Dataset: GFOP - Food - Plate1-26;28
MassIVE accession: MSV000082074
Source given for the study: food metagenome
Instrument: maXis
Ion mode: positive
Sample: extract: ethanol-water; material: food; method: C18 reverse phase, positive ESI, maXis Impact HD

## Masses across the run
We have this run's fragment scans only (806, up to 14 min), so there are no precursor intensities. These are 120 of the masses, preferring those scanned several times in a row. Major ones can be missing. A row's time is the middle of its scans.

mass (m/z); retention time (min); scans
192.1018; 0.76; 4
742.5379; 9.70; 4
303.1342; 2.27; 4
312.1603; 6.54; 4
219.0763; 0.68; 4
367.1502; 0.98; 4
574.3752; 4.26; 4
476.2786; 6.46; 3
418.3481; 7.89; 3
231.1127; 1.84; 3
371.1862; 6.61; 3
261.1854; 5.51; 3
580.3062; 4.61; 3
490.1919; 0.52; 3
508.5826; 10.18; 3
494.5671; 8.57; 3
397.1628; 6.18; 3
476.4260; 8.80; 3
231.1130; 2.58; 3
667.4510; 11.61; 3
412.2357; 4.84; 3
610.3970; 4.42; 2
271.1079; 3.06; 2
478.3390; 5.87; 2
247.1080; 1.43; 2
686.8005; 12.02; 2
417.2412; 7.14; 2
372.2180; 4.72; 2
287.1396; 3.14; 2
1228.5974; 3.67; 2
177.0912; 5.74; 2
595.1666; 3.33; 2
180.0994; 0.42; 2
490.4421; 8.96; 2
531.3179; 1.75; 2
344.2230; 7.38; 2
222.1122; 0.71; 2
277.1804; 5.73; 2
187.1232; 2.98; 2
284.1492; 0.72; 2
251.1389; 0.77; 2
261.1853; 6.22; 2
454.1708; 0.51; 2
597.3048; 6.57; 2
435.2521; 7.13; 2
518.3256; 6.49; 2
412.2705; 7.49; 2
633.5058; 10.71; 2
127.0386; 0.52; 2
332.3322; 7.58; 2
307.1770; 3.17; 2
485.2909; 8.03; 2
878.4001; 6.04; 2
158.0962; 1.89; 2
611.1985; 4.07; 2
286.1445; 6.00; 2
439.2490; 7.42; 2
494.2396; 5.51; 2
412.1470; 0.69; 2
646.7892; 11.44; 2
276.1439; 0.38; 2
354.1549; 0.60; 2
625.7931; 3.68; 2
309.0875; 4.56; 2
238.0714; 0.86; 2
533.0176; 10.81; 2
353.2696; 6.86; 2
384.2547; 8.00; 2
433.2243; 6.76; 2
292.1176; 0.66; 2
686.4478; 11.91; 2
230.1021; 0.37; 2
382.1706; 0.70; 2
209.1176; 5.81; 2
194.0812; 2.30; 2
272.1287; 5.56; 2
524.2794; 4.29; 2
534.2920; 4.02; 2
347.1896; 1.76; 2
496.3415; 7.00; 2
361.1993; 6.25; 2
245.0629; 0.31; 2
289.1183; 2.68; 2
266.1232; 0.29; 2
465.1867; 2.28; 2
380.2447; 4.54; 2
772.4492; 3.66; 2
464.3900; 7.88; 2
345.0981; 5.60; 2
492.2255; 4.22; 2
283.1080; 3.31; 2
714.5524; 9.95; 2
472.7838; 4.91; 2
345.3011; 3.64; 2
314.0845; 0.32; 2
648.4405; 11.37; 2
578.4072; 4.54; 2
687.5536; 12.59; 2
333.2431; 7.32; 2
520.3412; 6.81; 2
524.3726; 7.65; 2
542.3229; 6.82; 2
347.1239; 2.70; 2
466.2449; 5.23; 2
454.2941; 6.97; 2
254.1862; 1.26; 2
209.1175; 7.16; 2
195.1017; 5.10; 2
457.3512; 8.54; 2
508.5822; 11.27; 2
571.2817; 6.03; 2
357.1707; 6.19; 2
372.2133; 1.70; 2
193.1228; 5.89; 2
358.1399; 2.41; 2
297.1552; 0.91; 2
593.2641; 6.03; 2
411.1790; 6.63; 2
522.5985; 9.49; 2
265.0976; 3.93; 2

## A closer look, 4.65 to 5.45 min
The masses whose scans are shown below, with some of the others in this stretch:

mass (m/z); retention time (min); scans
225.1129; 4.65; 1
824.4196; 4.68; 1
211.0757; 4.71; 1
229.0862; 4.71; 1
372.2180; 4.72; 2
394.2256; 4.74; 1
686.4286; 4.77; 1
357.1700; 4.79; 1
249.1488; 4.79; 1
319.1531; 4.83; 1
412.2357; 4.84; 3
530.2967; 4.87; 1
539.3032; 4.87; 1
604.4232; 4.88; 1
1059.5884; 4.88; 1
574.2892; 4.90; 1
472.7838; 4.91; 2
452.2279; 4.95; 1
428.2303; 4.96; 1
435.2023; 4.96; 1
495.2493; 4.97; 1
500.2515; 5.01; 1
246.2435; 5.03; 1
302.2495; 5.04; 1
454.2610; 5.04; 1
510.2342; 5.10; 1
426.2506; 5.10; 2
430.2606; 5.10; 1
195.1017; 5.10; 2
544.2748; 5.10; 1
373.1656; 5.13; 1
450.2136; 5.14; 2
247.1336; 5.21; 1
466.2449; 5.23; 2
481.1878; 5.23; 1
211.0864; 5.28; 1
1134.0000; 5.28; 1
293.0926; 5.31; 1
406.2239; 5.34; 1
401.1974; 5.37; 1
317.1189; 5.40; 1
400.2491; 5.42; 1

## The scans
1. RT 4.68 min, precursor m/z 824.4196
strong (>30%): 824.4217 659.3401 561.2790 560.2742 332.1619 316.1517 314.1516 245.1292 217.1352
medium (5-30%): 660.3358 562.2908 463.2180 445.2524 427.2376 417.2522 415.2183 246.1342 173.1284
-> Low-mass fragments fit 173.1284 C8H17N2O2+. Formula: undetermined. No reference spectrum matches.

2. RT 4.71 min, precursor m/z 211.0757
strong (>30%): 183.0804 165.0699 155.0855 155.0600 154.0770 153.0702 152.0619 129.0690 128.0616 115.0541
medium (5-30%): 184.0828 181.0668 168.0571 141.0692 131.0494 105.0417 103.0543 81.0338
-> Tentative composition C14H11O2+.
Peaks: 183.0804 = C13H11O+ (CO lost); 168.0571 = C12H8O+•; 165.0699 = C13H9+ (CH2O2 lost); 155.0855 = C12H11+ (C2O2 lost); 154.0770 = C12H10+•; 153.0702 = C12H9+ (C2H2O2 lost); 152.0619 = C12H8+•; 141.0692 = C11H9+ (C3H2O2 lost); 131.0494 = C9H7O+ (C5H4O lost); 129.0690 = C10H9+ (C4H2O2 lost); 128.0616 = C10H8+•; 115.0541 = C9H7+ (C5H4O2 lost); 103.0543 = C8H7+ (C6H4O2 lost); 81.0338 = C5H5O+ (C9H6O lost)

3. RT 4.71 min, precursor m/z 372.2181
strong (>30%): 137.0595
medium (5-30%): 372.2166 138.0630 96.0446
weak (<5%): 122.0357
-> Tentative composition C22H30NO4+.
Peaks: 372.2166 = C22H30NO4+ precursor; 137.0595 = C8H9O2+; 96.0446 = C5H6NO+

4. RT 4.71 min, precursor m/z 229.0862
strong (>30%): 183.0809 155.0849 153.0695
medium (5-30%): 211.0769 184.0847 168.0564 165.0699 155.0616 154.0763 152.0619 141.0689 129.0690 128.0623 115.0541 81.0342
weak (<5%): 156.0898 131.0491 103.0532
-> Ion C14H13O3+, likely [M+H]+ of C14H12O3; structure open.
Peaks: 183.0809 = C13H11O+ (CH2O2 lost); 165.0699 = C13H9+ (CH2O2 + H2O lost); 155.0849 = C12H11+ (C2H2O3 lost); 153.0695 = C12H9+ (C2H4O3 lost); 152.0619 = C12H8+•; 141.0689 = C11H9+ (C3H4O3 lost); 131.0491 = C9H7O+ (C5H6O2 lost); 129.0690 = C10H9+ (C4H4O3 lost); 128.0623 = C10H8+•; 115.0541 = C9H7+ (C5H6O3 lost); 81.0342 = C5H5O+ (C9H8O2 lost)

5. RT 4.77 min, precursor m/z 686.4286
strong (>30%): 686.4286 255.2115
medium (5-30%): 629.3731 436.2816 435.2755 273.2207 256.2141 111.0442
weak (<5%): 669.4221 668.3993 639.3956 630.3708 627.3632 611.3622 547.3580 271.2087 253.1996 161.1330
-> Low-mass fragments fit 161.1330 C12H17+, 111.0442 C6H7O2+. Formula: undetermined. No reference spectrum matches.

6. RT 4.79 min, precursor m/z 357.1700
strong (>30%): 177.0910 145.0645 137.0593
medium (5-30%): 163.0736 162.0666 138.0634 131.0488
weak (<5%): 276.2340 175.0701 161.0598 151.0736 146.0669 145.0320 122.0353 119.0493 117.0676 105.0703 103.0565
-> [M+H-H2O]+ of C21H26O6, probably Hexahydrocurcumin, COc1cc(CCC(=O)CC(O)CCc2ccc(O)c(OC)c2)ccc1O. Likely class: Diarylheptanoids.
Ranked candidates: 72% Hexahydrocurcumin, COc1cc(CCC(=O)CC(O)CCc2ccc(O)c(OC)c2)ccc1O as [M+H-H2O]+; 4% Gingerenone A, COc1cc(CCC=CC(=O)CCc2ccc(O)c(OC)c2)ccc1O as [M+H]+; 24% other
Peaks: 177.0910 = C11H13O2+ (C10H12O3 lost); 145.0645 = C10H9O+; 137.0593 = C8H9O2+; 131.0488 = C9H7O+

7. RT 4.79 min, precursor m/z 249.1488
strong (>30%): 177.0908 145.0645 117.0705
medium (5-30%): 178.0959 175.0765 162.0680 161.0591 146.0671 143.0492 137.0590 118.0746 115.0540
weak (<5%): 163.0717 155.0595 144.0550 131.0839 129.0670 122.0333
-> [M+H-H2O]+ of C15H22O4, probably Gingerol, CCCC(O)CC(=O)CCc1ccc(O)c(OC)c1. Likely class: Phenols.
Ranked candidates for C15H22O4 [M+H-H2O]+: 73% Gingerol, CCCC(O)CC(=O)CCc1ccc(O)c(OC)c1; 27% other
Peaks: 177.0908 = C11H13O2+ (C4H8O lost); 162.0680 = C10H10O2+•; 161.0591 = C10H9O2+ (C5H12O lost); 145.0645 = C10H9O+ (C5H12O2 lost); 137.0590 = C8H9O2+ (C7H12O lost); 117.0705 = C9H9+ (C6H12O3 lost); 115.0540 = C9H7+ (C6H14O3 lost)

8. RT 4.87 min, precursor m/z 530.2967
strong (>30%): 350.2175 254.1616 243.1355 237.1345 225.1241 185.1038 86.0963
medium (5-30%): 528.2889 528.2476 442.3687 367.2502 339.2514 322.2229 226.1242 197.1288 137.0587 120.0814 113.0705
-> Low-mass fragments fit 113.0705 C5H9N2O+, 86.0963 C5H12N+. Formula: undetermined. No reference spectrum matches.

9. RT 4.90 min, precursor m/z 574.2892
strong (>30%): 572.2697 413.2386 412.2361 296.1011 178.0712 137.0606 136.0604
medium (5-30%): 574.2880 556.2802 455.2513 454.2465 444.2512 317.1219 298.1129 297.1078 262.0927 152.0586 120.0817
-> Tentative composition C28H40N5O8+.
Peaks: 574.2880 = C28H40N5O8+ precursor; 412.2361 = C24H32N2O4+•; 297.1078 = C13H17N2O6+; 296.1011 = C13H16N2O6+•; 178.0712 = C6H12NO5+; 152.0586 = C7H8N2O2+•; 137.0606 = C8H9O2+; 136.0604 = C4H10NO4+; 120.0817 = C8H10N+

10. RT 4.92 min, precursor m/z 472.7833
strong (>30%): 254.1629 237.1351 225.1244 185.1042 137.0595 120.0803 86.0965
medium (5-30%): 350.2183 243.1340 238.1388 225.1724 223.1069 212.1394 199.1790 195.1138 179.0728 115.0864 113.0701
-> Low-mass fragments fit 120.0803 C8H10N+, 115.0864 C5H11N2O+, 86.0965 C5H12N+. Formula: undetermined. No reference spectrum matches.

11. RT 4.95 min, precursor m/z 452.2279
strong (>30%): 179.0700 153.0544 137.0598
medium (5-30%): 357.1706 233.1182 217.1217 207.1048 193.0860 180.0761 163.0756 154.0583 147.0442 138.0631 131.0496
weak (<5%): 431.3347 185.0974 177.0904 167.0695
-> Ion C23H34NO8+, likely [M+NH4]+ of C23H30O8; structure open. Likely class: Diarylheptanoids.
Peaks: 357.1706 = C21H25O5+; 233.1182 = C14H17O3+; 217.1217 = C14H17O2+; 193.0860 = C11H13O3+; 179.0700 = C10H11O3+; 177.0904 = C11H13O2+; 167.0695 = C9H11O3+; 163.0756 = C10H11O2+; 153.0544 = C8H9O3+; 147.0442 = C9H7O2+; 137.0598 = C8H9O2+; 131.0496 = C9H7O+

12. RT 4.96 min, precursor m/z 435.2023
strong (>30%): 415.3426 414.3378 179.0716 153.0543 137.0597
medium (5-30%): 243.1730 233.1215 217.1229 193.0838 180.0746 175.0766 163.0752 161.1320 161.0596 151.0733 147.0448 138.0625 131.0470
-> Elutes with scan 11, and together they fit one molecule, C23H30O8, as [M+NH4]+ there and [M+H]+ here. So this ion is probably C23H31O8+.

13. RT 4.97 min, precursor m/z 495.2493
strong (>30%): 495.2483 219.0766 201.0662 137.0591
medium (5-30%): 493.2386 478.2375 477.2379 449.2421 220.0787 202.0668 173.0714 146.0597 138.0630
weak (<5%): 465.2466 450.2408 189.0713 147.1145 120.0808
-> Tentative composition C28H35N2O6+.
Peaks: 495.2483 = C28H35N2O6+ precursor; 477.2379 = C28H33N2O5+ (H2O lost); 449.2421 = C27H33N2O4+ (CH2O2 lost); 219.0766 = C11H11N2O3+; 201.0662 = C11H9N2O2+; 173.0714 = C10H9N2O+; 146.0597 = C9H8NO+; 137.0591 = C8H9O2+; 120.0808 = C8H10N+

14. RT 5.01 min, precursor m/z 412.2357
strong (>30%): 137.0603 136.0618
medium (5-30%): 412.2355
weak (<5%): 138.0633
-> Tentatively CCCCCC(CC(=O)CCc1ccc(O)c(OC)c1)n1cnc2c(N)ncnc21 (C22H29N5O3, [M+H]+). Likely class: Imidazopyrimidines.
Ranked candidates for C22H29N5O3 [M+H]+: 65% CCCCCC(CC(=O)CCc1ccc(O)c(OC)c1)n1cnc2c(N)ncnc21; 35% other
Peaks: 412.2355 = C22H30N5O3+ precursor; 137.0603 = C8H9O2+; 136.0618 = C5H6N5+

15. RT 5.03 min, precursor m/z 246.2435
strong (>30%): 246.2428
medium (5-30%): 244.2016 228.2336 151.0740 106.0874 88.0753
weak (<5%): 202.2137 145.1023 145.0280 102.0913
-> Composition C14H32NO2+; not identified further. A better scan would help confirm this.

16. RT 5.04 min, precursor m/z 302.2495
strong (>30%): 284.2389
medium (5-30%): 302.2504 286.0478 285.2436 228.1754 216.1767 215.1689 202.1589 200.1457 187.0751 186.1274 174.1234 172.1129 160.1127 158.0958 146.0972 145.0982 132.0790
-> Precursor loses H2O to 284.2389. Low-mass fragments fit 160.1127 C11H14N+. Formula: undetermined. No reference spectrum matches.

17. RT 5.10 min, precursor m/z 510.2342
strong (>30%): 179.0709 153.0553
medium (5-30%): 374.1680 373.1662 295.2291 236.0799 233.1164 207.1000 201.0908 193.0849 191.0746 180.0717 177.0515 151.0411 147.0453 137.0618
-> Ion C25H36NO10+, likely [M+NH4]+ of C25H32O10; structure open. Likely class: Diarylheptanoids.
Ranked candidates for C25H32O10 [M+NH4]+: 7% COc1cc(CCC(CC(CCc2cc(O)c(O)c(OC)c2)OC(C)=O)OC(C)=O)cc(O)c1O (in silico); 6% COc1cc(CCC(CC(CCc2ccc(O)c(OC)c2O)OC(C)=O)OC(C)=O)cc(O)c1O; 87% other
Peaks: 373.1662 = C24H23NO3+•; 233.1164 = C14H17O3+; 201.0908 = C13H13O2+; 193.0849 = C11H13O3+; 179.0709 = C10H11O3+; 153.0553 = C8H9O3+

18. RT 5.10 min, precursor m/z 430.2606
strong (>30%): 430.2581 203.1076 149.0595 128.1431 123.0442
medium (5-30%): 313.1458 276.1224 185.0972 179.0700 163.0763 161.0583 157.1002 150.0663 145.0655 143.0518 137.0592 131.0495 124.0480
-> Tentative composition C25H36NO5+.
Peaks: 276.1224 = C15H18NO4+ (C10H18O lost); 203.1076 = C13H15O2+; 179.0700 = C10H11O3+; 163.0763 = C10H11O2+; 149.0595 = C9H9O2+; 145.0655 = C10H9O+; 137.0592 = C8H9O2+; 131.0495 = C9H7O+; 128.1431 = C8H18N+; 123.0442 = C7H7O2+

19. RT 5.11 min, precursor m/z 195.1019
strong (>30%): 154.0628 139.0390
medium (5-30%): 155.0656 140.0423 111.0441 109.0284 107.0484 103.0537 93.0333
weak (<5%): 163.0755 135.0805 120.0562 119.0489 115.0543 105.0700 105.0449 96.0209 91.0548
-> Composition C11H15O3+; not identified further. Likely class: Phenols.
Peaks: 154.0628 = C8H10O3+•; 139.0390 = C7H7O3+ (C4H8 lost); 135.0805 = C9H11O+ (C2H4O2 lost); 115.0543 = C9H7+; 111.0441 = C6H7O2+ (C5H8O lost); 109.0284 = C6H5O2+ (C5H10O lost); 107.0484 = C7H7O+ (C4H8O2 lost); 103.0537 = C8H7+ (C3H8O3 lost); 93.0333 = C6H5O+ (C5H10O2 lost); 91.0548 = C7H7+ (C4H8O3 lost)

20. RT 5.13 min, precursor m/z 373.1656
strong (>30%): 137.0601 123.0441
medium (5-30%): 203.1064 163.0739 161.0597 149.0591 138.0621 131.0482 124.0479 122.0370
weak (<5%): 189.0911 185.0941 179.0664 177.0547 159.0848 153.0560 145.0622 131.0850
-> Ion C21H25O6+, likely [M+H]+ of C21H24O6; structure open.
Peaks: 203.1064 = C13H15O2+ (C8H10O4 lost); 161.0597 = C10H9O2+; 149.0591 = C9H9O2+; 137.0601 = C8H9O2+; 131.0482 = C9H7O+; 123.0441 = C7H7O2+

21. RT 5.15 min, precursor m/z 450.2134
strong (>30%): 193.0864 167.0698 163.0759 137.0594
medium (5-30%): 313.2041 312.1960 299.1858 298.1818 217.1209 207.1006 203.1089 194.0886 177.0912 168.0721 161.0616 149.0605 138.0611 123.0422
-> Tentative composition C23H32NO8+.
Peaks: 313.2041 = C20H27NO2+•; 312.1960 = C20H26NO2+ (C3H6O6 lost); 299.1858 = C16H27O5+ (C7H5NO3 lost); 193.0864 = C11H13O3+; 177.0912 = C11H13O2+; 167.0698 = C9H11O3+; 163.0759 = C10H11O2+; 149.0605 = C9H9O2+; 137.0594 = C8H9O2+

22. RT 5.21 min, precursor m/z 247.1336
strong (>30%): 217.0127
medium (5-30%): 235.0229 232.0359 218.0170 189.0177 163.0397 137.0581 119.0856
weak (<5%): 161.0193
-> Tentative composition C15H19O3+. Another ion of the same compound would help confirm this. Much of the strong signal is not assigned to this ion.

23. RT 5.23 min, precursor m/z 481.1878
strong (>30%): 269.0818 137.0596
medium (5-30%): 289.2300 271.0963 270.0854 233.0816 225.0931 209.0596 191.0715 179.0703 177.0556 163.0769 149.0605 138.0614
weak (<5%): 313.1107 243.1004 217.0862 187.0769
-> Formula: undetermined. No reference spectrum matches.

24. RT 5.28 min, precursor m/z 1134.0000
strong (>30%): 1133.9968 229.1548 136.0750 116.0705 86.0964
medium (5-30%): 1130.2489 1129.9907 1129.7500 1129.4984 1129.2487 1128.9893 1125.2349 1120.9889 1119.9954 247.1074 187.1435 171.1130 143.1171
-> Low-mass fragments fit 171.1130 C8H15N2O2+, 116.0705 C5H10NO2+, 86.0964 C5H12N+. Formula: undetermined. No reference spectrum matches.

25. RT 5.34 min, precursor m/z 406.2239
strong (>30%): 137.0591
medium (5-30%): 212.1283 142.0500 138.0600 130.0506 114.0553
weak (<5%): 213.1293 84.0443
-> Tentative composition C22H32NO6+.
Peaks: 212.1283 = C11H18NO3+ (C11H14O3 lost); 142.0500 = C6H8NO3+; 137.0591 = C8H9O2+; 130.0506 = C5H8NO3+; 114.0553 = C5H8NO2+

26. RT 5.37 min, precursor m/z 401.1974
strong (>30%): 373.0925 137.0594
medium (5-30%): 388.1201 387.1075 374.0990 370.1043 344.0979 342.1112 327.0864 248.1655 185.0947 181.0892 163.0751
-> Tentative composition C23H29O6+. A better scan would help confirm this. Much of the strong signal is not assigned to this ion.

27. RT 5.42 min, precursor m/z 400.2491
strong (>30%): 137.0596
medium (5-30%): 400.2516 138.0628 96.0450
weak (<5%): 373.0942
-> Tentative composition C24H34NO4+.
Peaks: 400.2516 = C24H34NO4+ precursor; 137.0596 = C8H9O2+; 96.0450 = C5H6NO+

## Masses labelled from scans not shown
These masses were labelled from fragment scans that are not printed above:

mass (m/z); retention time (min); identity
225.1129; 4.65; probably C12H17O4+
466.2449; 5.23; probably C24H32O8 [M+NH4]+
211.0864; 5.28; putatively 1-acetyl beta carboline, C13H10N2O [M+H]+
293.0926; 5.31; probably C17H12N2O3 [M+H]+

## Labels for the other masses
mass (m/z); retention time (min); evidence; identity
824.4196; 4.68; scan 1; no label
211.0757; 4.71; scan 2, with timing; probably [M+H-H2O]+ of the molecule that gives 229.0862 (C14H12O3)
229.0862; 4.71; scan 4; probably C14H12O3 [M+H]+
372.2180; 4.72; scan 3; tentatively C22H30NO4+
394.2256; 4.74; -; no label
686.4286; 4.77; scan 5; no label
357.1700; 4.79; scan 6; likely Hexahydrocurcumin, C21H26O6 [M+H-H2O]+
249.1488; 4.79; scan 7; likely Gingerol, C15H22O4 [M+H-H2O]+
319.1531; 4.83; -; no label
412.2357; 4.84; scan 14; tentatively CCCCCC(CC(=O)CCc1ccc(O)c(OC)c1)n1cnc2c(N)ncnc21, C22H29N5O3 [M+H]+
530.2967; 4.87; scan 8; no label
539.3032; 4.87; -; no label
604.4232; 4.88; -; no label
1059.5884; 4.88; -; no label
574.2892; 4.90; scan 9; tentatively C28H40N5O8+
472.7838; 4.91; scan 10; no label
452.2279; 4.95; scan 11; probably C23H30O8 [M+NH4]+
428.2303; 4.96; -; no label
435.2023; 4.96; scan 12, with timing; probably [M+H]+ of the molecule that gives 452.2279 (C23H30O8)
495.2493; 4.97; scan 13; tentatively C28H35N2O6+
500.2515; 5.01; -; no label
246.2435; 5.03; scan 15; probably C14H32NO2+
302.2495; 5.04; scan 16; no label
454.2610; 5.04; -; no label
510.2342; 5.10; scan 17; probably C25H32O10 [M+NH4]+
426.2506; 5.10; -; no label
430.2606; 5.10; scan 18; tentatively C25H36NO5+
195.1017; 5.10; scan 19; C11H15O3+
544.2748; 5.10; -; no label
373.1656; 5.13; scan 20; probably C21H24O6 [M+H]+
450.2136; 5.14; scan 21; tentatively C23H32NO8+
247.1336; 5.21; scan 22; tentatively C15H19O3+ (the spectrum may be mixed)
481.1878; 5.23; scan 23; no label
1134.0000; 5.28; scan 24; no label
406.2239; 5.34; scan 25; tentatively C22H32NO6+
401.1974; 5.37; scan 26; tentatively C23H29O6+ (the spectrum may be mixed)
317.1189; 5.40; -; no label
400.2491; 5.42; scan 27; tentatively C24H34NO4+

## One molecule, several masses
- At 4.71 min, 2 masses probably come from one molecule, C14H12O3: 229.0862 [M+H]+ and 211.0757 [M+H-H2O]+.
- At 4.95 min, 2 masses probably come from one molecule, C23H30O8: 452.2279 [M+NH4]+ and 435.2023 [M+H]+.